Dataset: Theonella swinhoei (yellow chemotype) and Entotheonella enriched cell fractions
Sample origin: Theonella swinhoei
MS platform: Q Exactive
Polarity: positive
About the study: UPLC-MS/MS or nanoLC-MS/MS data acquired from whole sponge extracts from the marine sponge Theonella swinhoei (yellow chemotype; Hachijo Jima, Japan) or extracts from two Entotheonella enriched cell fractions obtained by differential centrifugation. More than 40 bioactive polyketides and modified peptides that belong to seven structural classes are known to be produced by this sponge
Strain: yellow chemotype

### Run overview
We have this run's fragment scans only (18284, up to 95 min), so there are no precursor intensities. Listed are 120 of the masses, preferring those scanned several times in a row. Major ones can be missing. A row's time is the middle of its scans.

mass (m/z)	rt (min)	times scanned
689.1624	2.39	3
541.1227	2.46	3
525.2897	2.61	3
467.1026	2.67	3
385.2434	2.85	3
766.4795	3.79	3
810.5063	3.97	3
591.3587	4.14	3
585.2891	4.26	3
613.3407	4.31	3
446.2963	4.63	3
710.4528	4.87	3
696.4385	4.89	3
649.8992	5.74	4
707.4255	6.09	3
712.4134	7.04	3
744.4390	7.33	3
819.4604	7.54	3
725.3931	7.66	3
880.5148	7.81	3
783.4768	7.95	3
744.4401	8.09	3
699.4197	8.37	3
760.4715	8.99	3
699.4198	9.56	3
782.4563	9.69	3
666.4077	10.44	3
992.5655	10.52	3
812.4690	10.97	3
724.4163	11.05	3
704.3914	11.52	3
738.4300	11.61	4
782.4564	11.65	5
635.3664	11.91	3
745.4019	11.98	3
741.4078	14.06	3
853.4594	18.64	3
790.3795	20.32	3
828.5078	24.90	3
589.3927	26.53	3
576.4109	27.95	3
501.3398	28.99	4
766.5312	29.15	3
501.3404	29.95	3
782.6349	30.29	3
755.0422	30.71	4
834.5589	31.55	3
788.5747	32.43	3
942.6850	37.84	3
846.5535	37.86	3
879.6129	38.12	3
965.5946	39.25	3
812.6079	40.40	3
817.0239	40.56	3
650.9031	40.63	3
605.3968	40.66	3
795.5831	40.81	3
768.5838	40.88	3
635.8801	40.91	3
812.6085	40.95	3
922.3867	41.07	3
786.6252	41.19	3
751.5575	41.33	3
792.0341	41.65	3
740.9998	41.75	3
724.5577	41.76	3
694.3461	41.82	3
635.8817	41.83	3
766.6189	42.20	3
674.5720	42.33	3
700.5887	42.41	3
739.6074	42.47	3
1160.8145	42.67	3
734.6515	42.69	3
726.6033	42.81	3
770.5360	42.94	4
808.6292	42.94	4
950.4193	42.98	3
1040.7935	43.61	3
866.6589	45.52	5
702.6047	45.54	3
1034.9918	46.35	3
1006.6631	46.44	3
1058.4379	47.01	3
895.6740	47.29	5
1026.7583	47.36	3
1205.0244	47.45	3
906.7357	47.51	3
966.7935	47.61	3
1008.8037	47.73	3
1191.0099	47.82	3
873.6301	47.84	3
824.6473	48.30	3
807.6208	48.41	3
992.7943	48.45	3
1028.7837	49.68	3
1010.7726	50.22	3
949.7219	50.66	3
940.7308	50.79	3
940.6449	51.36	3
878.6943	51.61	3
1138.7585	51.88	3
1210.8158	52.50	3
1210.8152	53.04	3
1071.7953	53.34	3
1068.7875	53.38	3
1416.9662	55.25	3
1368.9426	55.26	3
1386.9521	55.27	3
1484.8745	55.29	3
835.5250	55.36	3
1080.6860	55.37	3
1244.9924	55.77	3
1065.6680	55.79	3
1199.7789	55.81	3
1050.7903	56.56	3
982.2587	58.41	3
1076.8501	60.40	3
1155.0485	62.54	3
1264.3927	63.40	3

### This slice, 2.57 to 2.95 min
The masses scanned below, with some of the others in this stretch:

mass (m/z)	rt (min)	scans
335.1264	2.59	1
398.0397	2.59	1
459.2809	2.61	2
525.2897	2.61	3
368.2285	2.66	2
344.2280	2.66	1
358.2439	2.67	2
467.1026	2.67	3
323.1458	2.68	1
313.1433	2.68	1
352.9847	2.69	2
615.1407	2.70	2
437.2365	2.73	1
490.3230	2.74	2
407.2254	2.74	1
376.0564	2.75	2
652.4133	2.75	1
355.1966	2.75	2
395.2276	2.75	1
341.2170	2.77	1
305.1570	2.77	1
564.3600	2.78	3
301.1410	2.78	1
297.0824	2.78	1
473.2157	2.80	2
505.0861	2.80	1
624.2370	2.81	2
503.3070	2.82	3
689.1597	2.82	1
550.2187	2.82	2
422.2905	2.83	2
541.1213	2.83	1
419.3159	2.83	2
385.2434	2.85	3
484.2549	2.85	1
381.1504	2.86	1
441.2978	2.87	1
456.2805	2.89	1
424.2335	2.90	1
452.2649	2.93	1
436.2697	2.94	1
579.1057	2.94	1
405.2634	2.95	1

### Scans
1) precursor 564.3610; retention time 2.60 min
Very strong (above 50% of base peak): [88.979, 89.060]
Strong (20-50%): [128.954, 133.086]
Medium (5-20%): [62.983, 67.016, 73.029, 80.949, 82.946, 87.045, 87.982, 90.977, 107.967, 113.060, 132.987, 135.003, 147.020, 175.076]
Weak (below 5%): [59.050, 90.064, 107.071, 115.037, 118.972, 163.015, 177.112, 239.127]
Likely dodecaethylene glycol, OCCOCCOCCOCCOCCOCCOCCOCCOCCOCCOCCOCCO (C24H50O13, [M+NH4]+). Much of the strong signal is not assigned to this ion.

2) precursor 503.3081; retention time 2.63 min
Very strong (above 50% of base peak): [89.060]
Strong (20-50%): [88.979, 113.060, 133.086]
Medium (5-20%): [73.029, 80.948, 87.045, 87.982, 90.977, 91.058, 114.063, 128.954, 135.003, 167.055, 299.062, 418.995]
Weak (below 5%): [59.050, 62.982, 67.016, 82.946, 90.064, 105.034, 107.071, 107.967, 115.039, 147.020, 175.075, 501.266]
Likely undecaethylene glycol, OCCOCCOCCOCCOCCOCCOCCOCCOCCOCCOCCO (C22H46O12, [M+H]+). A better scan would help confirm this. (p = 0.77).
Assigned peaks:
  175.075: C11H11O2+
  167.055: C5H11O6+
  113.060: C6H9O2+
  105.034: C7H5O+
  89.060: C4H9O2+ (piece *CCOCCO)
  87.045: C4H7O2+
  73.029: C3H5O2+
  59.050: C3H7O+
Ranked candidates for C22H46O12 [M+H]+:
  77% undecaethylene glycol, OCCOCCOCCOCCOCCOCCOCCOCCOCCOCCOCCO
  23% not listed

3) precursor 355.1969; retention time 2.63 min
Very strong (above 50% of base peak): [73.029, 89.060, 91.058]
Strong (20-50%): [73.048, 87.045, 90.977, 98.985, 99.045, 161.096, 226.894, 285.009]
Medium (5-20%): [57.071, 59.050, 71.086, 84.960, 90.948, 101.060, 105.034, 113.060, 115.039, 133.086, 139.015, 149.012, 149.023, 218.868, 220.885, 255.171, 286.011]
Ion formula probably C15H31O9+. The call may need more than this one scan. Much of the strong signal is not assigned to this ion.

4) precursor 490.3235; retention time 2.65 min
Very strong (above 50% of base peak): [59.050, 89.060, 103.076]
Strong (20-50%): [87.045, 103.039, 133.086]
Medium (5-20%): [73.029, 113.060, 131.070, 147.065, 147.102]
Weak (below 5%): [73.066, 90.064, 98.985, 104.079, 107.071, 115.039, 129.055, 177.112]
[M+NH4]+ of C21H44O11; a weak lead is COCCOCCOCCOCCOCCOCCOCCOCCOCCOCCO or something close to it. (p = 0.51).
Assigned peaks:
  177.112: C8H17O4+
  147.102: C7H15O3+
  147.065: C6H11O4+
  131.070: C6H11O3+
  129.055: C6H9O3+
  113.060: C6H9O2+
  107.071: C4H11O3+
  103.076: C5H11O2+
  103.039: C4H7O3+
  89.060: C4H9O2+
  87.045: C4H7O2+
  73.029: C3H5O2+
  59.050: C3H7O+
Ranked candidates for C21H44O11 [M+NH4]+:
  44% COCCOCCOCCOCCOCCOCCOCCOCCOCCOCCO
  56% not listed

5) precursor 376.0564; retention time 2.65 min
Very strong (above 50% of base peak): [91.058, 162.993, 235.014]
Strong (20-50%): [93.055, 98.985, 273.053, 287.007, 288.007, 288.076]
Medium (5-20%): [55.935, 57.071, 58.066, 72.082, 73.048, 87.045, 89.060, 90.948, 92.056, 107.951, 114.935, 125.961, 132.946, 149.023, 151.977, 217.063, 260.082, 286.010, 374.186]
Low-mass fragments fit 93.055 C3H9O3+, 89.060 C4H9O2+, 87.045 C4H7O2+, 72.082 C4H10N+, 58.066 C3H8N+, 57.071 C4H9+. Possible markers: 89.060 (polyethylene glycol unit).

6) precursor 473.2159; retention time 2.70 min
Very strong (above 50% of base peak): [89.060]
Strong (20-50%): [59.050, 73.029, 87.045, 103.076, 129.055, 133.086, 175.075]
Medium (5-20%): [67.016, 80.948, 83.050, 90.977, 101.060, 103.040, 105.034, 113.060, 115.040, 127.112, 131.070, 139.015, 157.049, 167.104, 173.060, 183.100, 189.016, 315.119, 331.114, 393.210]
Low-mass fragments fit 89.060 C4H9O2+, 87.045 C4H7O2+, 73.029 C3H5O2+, 59.050 C3H7O+. Possible markers: 89.060 (polyethylene glycol unit).

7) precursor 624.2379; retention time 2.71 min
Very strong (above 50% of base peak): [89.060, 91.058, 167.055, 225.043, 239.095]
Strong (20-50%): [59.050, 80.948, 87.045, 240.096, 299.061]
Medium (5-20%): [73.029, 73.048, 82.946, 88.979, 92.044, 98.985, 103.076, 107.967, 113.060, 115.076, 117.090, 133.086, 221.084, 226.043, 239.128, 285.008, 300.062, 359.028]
Low-mass fragments fit 89.060 C4H9O2+, 87.045 C4H7O2+, 73.029 C3H5O2+, 59.050 C3H7O+. Possible markers: 89.060 (polyethylene glycol unit).

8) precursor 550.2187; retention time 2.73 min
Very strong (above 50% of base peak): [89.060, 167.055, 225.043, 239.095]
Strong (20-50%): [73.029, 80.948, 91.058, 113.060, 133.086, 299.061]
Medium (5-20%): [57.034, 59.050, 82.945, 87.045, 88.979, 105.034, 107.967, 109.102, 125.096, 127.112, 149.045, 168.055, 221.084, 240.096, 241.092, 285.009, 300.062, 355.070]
Low-mass fragments fit 89.060 C4H9O2+, 87.045 C4H7O2+, 73.029 C3H5O2+, 59.050 C3H7O+, 57.034 C3H5O+. Possible markers: 89.060 (polyethylene glycol unit).

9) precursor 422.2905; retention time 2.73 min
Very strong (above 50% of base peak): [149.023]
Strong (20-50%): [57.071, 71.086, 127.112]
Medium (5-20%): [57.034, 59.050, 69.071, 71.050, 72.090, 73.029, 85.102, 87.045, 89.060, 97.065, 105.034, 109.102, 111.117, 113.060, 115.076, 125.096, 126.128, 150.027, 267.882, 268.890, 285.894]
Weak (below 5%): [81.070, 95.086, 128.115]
C24H40NO5+; most likely C24H36O5 as [M+NH4]+. No structure assigned. (p = 0.93).
Assigned peaks:
  127.112: C8H15O+
  125.096: C8H13O+
  115.076: C6H11O2+
  113.060: C6H9O2+
  111.117: C8H15+
  109.102: C8H13+
  105.034: C7H5O+
  97.065: C6H9O+
  95.086: C7H11+
  87.045: C4H7O2+
  85.102: C6H13+
  81.070: C6H9+
  73.029: C3H5O2+
  71.086: C5H11+
  71.050: C4H7O+
  69.071: C5H9+
  59.050: C3H7O+
  57.071: C4H9+
  57.034: C3H5O+

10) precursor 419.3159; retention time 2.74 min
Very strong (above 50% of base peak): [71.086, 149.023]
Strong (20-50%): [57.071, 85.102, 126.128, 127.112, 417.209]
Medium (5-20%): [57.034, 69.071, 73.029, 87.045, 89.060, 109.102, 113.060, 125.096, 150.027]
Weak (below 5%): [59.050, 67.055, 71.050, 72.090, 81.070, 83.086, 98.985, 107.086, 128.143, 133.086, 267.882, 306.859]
C26H43O4+; most likely C26H42O4 as [M+H]+. No structure assigned. A better scan would help confirm this. (p = 0.85).
Assigned peaks:
  127.112: C8H15O+
  125.096: C8H13O+
  113.060: C6H9O2+
  109.102: C8H13+
  87.045: C4H7O2+
  85.102: C6H13+
  73.029: C3H5O2+
  71.086: C5H11+
  71.050: C4H7O+
  69.071: C5H9+
  57.071: C4H9+
  57.034: C3H5O+
Ranked candidates for C26H42O4 [M+H]+:
  27% Maxacalcitol, C=C1C(=CC=C2CCCC3(C)C2CCC3C(C)OCCC(C)(C)O)CC(O)CC1O
  6% Diisononyl phthalate, CC(C)CCCCCCOC(=O)c1ccccc1C(=O)OCCCCCCC(C)C
  4% Octyl decyl phthalate, CCCCCCCCCCOC(=O)c1ccccc1C(=O)OCCCCCCCC
  4% bis(4,5-dimethylheptyl) benzene-1,2-dicarboxylate, CCC(C)C(C)CCCOC(=O)c1ccccc1C(=O)OCCCC(C)C(C)CC
  4% bis(4,6-dimethylheptyl) benzene-1,2-dicarboxylate, CC(C)CC(C)CCCOC(=O)c1ccccc1C(=O)OCCCC(C)CC(C)C
  55% not listed

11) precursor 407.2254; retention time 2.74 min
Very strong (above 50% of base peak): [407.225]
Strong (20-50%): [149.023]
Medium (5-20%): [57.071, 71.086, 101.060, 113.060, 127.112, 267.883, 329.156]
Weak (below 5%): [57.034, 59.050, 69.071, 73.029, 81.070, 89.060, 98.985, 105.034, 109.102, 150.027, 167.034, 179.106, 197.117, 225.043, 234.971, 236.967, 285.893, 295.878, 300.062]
Tentatively COCCOCCOCCOCCOCCOCCOCCOCCO (C17H36O9, [M+Na]+). Another ion of the same compound would help confirm this. (p = 0.52).
Assigned peaks:
  407.225: precursor
  127.112: C8H15O+
  113.060: C6H9O2+
  109.102: C8H13+
  105.034: C7H5O+
  101.060: C5H9O2+
  89.060: C4H9O2+
  81.070: C6H9+
  73.029: C3H5O2+
  71.086: C5H11+
  69.071: C5H9+
  59.050: C3H7O+
  57.071: C4H9+
  57.034: C3H5O+

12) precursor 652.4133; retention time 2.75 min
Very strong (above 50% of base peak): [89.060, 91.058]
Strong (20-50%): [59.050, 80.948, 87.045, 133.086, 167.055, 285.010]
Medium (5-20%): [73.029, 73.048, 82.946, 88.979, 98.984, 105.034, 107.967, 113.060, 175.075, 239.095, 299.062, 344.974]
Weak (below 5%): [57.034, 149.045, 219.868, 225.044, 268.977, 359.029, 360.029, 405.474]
[M+NH4]+ of C28H58O15; a weak lead is HO-PEG14-OH, OCCOCCOCCOCCOCCOCCOCCOCCOCCOCCOCCOCCOCCOCCO or something close to it. (p = 0.57).
Assigned peaks:
  285.010: C7H9O12+
  175.075: C11H11O2+
  167.055: C5H11O6+
  149.045: C5H9O5+
  113.060: C6H9O2+
  105.034: C7H5O+
  89.060: C4H9O2+
  87.045: C4H7O2+
  73.029: C3H5O2+
  59.050: C3H7O+
  57.034: C3H5O+
Ranked candidates for C28H58O15 [M+NH4]+:
  43% HO-PEG14-OH, OCCOCCOCCOCCOCCOCCOCCOCCOCCOCCOCCOCCOCCOCCO
  57% not listed

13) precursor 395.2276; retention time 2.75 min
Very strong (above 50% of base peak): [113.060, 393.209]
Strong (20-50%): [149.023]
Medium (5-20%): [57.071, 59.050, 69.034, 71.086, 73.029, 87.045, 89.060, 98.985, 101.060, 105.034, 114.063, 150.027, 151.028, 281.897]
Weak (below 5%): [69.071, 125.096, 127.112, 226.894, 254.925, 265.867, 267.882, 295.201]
C18H35O9+; most likely C18H34O9 as [M+H]+. No structure assigned. (p = 0.86).
Assigned peaks:
  127.112: C8H15O+
  113.060: C6H9O2+
  105.034: C7H5O+
  101.060: C5H9O2+
  89.060: C4H9O2+
  87.045: C4H7O2+
  73.029: C3H5O2+
  71.086: C5H11+
  69.034: C4H5O+
  59.050: C3H7O+
  57.071: C4H9+
Ranked candidates for C18H34O9 [M+H]+:
  51% C=C(C)C(=O)OCCOCCOCCOCCOCCOCCOCCO
  49% not listed

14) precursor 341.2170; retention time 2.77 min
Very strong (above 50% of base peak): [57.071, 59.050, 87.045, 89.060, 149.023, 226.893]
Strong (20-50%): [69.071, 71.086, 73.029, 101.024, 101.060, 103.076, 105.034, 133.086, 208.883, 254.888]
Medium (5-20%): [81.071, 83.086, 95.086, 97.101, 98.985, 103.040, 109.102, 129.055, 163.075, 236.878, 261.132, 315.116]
C15H33O8+; most likely C15H32O8 as [M+H]+. No structure assigned. (p = 0.94).
Assigned peaks:
  261.132: C12H21O6+
  163.075: C10H11O2+
  129.055: C6H9O3+
  109.102: C8H13+
  105.034: C7H5O+
  103.076: C5H11O2+
  103.040: C4H7O3+
  101.060: C5H9O2+
  101.024: C4H5O3+
  97.101: C7H13+
  95.086: C7H11+
  89.060: C4H9O2+
  87.045: C4H7O2+
  83.086: C6H11+
  81.071: C6H9+
  73.029: C3H5O2+
  71.086: C5H11+
  69.071: C5H9+
  59.050: C3H7O+
  57.071: C4H9+

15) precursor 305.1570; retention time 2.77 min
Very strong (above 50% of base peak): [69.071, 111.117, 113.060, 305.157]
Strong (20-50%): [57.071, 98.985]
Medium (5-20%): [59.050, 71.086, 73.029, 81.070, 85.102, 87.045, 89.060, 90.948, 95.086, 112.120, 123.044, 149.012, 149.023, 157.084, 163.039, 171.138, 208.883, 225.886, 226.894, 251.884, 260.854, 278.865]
Low-mass fragments fit 111.117 C8H15+, 89.060 C4H9O2+, 87.045 C4H7O2+, 85.102 C6H13+, 81.070 C6H9+, 73.029 C3H5O2+, 71.086 C5H11+, 69.071 C5H9+, 59.050 C3H7O+, 57.071 C4H9+. Tentative formulas, best first: C12H26NaO7+, score 0.14.

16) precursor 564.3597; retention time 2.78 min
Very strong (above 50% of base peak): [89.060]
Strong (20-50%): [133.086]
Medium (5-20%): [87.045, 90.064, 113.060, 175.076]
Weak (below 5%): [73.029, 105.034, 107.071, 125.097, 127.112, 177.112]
[M+NH4]+ of C24H50O13. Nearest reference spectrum dodecaethylene glycol, OCCOCCOCCOCCOCCOCCOCCOCCOCCOCCOCCOCCO; the fit is partial, so an isomer is as likely.
Assigned peaks:
  177.112: C8H17O4+
  89.060: C4H9O2+
  87.045: C4H7O2+

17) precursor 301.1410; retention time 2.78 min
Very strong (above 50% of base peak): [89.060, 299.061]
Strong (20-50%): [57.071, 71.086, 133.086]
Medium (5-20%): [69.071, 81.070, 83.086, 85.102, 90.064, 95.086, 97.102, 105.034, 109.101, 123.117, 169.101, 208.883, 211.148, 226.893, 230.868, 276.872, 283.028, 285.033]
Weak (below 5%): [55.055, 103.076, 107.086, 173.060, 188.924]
Ion formula probably C16H22NaO4+. Another ion of the same compound would help confirm this. (p = 0.84).
Assigned peaks:
  123.117: C9H15+
  109.101: C8H13+
  107.086: C8H11+
  105.034: C7H5O+
  103.076: C5H11O2+
  97.102: C7H13+
  95.086: C7H11+
  85.102: C6H13+
  83.086: C6H11+
  81.070: C6H9+
  71.086: C5H11+
  69.071: C5H9+
  57.071: C4H9+
  55.055: C4H7+

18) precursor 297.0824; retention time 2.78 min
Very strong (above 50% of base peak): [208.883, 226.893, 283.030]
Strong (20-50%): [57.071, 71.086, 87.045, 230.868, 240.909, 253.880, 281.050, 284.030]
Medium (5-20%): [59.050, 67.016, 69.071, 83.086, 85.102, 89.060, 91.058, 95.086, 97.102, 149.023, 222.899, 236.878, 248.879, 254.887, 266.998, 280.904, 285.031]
Low-mass fragments fit 97.102 C7H13+, 89.060 C4H9O2+, 87.045 C4H7O2+, 85.102 C6H13+, 83.086 C6H11+, 71.086 C5H11+, 69.071 C5H9+, 59.050 C3H7O+, 57.071 C4H9+.

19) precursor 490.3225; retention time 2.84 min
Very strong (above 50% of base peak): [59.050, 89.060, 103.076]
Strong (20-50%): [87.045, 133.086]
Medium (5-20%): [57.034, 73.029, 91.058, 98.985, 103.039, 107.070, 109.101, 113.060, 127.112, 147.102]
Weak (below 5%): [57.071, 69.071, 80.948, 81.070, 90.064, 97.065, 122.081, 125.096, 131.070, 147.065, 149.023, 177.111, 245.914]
[M+NH4]+ of C21H44O11; a weak lead is COCCOCCOCCOCCOCCOCCOCCOCCOCCOCCO or something close to it. (p = 0.51).
Assigned peaks:
  177.111: C8H17O4+
  147.102: C7H15O3+
  147.065: C6H11O4+
  131.070: C6H11O3+
  127.112: C8H15O+
  113.060: C6H9O2+
  109.101: C8H13+
  107.070: C4H11O3+
  103.076: C5H11O2+
  103.039: C4H7O3+
  97.065: C6H9O+
  89.060: C4H9O2+
  87.045: C4H7O2+
  81.070: C6H9+
  73.029: C3H5O2+
  69.071: C5H9+
  59.050: C3H7O+
  57.071: C4H9+
  57.034: C3H5O+
Ranked candidates for C21H44O11 [M+NH4]+:
  43% COCCOCCOCCOCCOCCOCCOCCOCCOCCOCCO
  57% not listed

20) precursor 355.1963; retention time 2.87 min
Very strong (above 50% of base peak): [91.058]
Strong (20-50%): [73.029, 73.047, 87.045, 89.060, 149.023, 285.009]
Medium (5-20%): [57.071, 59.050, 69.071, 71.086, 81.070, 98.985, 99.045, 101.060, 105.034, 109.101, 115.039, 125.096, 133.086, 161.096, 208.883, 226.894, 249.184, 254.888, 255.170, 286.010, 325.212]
Ion formula probably C16H27N4O5+. The call may need more than this one scan. Much of the strong signal is not assigned to this ion.

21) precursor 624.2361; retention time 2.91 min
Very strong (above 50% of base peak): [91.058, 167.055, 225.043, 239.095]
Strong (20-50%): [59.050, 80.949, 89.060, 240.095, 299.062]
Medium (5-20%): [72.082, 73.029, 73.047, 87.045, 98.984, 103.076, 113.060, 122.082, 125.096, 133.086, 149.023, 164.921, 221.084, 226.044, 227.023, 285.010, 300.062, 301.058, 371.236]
Low-mass fragments fit 122.082 C4H12NO3+, 89.060 C4H9O2+, 87.045 C4H7O2+, 73.029 C3H5O2+, 72.082 C4H10N+, 59.050 C3H7O+. Possible markers: 89.060 (polyethylene glycol unit).

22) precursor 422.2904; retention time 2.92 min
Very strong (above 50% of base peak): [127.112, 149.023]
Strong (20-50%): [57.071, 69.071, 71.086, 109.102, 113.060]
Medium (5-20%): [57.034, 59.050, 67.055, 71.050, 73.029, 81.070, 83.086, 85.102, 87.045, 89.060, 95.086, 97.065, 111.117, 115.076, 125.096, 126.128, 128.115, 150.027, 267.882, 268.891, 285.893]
C24H40NO5+; most likely C24H36O5 as [M+NH4]+. No structure assigned. (p = 0.93). Likely class: Benzene and substituted derivatives.
Assigned peaks:
  127.112: C8H15O+
  125.096: C8H13O+
  115.076: C6H11O2+
  113.060: C6H9O2+
  111.117: C8H15+
  109.102: C8H13+
  97.065: C6H9O+
  95.086: C7H11+
  87.045: C4H7O2+
  85.102: C6H13+
  83.086: C6H11+
  81.070: C6H9+
  73.029: C3H5O2+
  71.086: C5H11+
  71.050: C4H7O+
  69.071: C5H9+
  67.055: C5H7+
  59.050: C3H7O+
  57.071: C4H9+
  57.034: C3H5O+

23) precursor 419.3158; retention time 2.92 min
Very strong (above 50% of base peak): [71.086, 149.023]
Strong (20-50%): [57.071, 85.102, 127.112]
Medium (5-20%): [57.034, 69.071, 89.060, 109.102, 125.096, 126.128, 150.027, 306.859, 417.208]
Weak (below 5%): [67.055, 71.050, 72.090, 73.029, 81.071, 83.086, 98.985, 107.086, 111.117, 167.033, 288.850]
C26H43O4+; most likely C26H42O4 as [M+H]+. No structure assigned. (p = 0.92). Likely class: Benzene and substituted derivatives.
Assigned peaks:
  127.112: C8H15O+
  125.096: C8H13O+
  109.102: C8H13+
  107.086: C8H11+
  85.102: C6H13+
  73.029: C3H5O2+
  71.086: C5H11+
  71.050: C4H7O+
  69.071: C5H9+
  57.071: C4H9+
  57.034: C3H5O+

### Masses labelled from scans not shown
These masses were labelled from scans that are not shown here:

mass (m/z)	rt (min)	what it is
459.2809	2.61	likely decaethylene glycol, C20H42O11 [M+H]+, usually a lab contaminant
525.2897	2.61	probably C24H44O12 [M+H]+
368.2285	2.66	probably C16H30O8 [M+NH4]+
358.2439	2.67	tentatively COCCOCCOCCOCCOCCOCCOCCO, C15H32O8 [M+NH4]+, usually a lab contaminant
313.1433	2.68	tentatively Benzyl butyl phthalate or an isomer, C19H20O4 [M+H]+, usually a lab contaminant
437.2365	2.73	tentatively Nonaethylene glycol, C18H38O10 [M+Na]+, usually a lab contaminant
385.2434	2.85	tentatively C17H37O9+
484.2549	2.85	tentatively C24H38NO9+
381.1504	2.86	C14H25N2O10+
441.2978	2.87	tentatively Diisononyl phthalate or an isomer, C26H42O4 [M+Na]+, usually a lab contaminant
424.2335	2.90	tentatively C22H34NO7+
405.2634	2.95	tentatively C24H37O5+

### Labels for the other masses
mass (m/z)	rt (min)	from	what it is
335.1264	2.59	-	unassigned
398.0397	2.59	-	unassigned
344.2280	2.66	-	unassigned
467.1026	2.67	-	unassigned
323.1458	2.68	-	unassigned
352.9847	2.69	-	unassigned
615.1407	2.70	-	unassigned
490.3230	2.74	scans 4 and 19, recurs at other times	tentatively COCCOCCOCCOCCOCCOCCOCCOCCOCCOCCO or an isomer, C21H44O11 [M+NH4]+, usually a lab contaminant (perhaps background, or a peak's tail)
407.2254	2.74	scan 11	tentatively COCCOCCOCCOCCOCCOCCOCCOCCO, C17H36O9 [M+Na]+, usually a lab contaminant
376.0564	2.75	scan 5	unassigned
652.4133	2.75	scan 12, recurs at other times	tentatively HO-PEG14-OH or an isomer, C28H58O15 [M+NH4]+, usually a lab contaminant (perhaps background, or a peak's tail)
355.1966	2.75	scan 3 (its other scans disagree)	tentatively C15H31O9+ (the spectrum may be mixed)
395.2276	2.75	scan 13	probably C18H34O9 [M+H]+
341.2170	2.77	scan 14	probably C15H32O8 [M+H]+
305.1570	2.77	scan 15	unassigned
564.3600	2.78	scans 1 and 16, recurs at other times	likely dodecaethylene glycol, C24H50O13 [M+NH4]+ (the spectrum may be mixed), usually a lab contaminant (perhaps background, or a peak's tail)
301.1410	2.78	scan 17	tentatively C16H22NaO4+
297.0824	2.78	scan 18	unassigned
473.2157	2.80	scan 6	unassigned
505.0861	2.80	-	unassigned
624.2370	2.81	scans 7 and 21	unassigned
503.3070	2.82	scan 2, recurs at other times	likely undecaethylene glycol, C22H46O12 [M+H]+, usually a lab contaminant (perhaps background, or a peak's tail)
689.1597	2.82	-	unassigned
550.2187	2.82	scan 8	unassigned
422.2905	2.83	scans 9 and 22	probably C24H36O5 [M+NH4]+
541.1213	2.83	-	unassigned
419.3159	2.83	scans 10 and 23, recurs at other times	probably C26H42O4 [M+H]+ (perhaps background, or a peak's tail)
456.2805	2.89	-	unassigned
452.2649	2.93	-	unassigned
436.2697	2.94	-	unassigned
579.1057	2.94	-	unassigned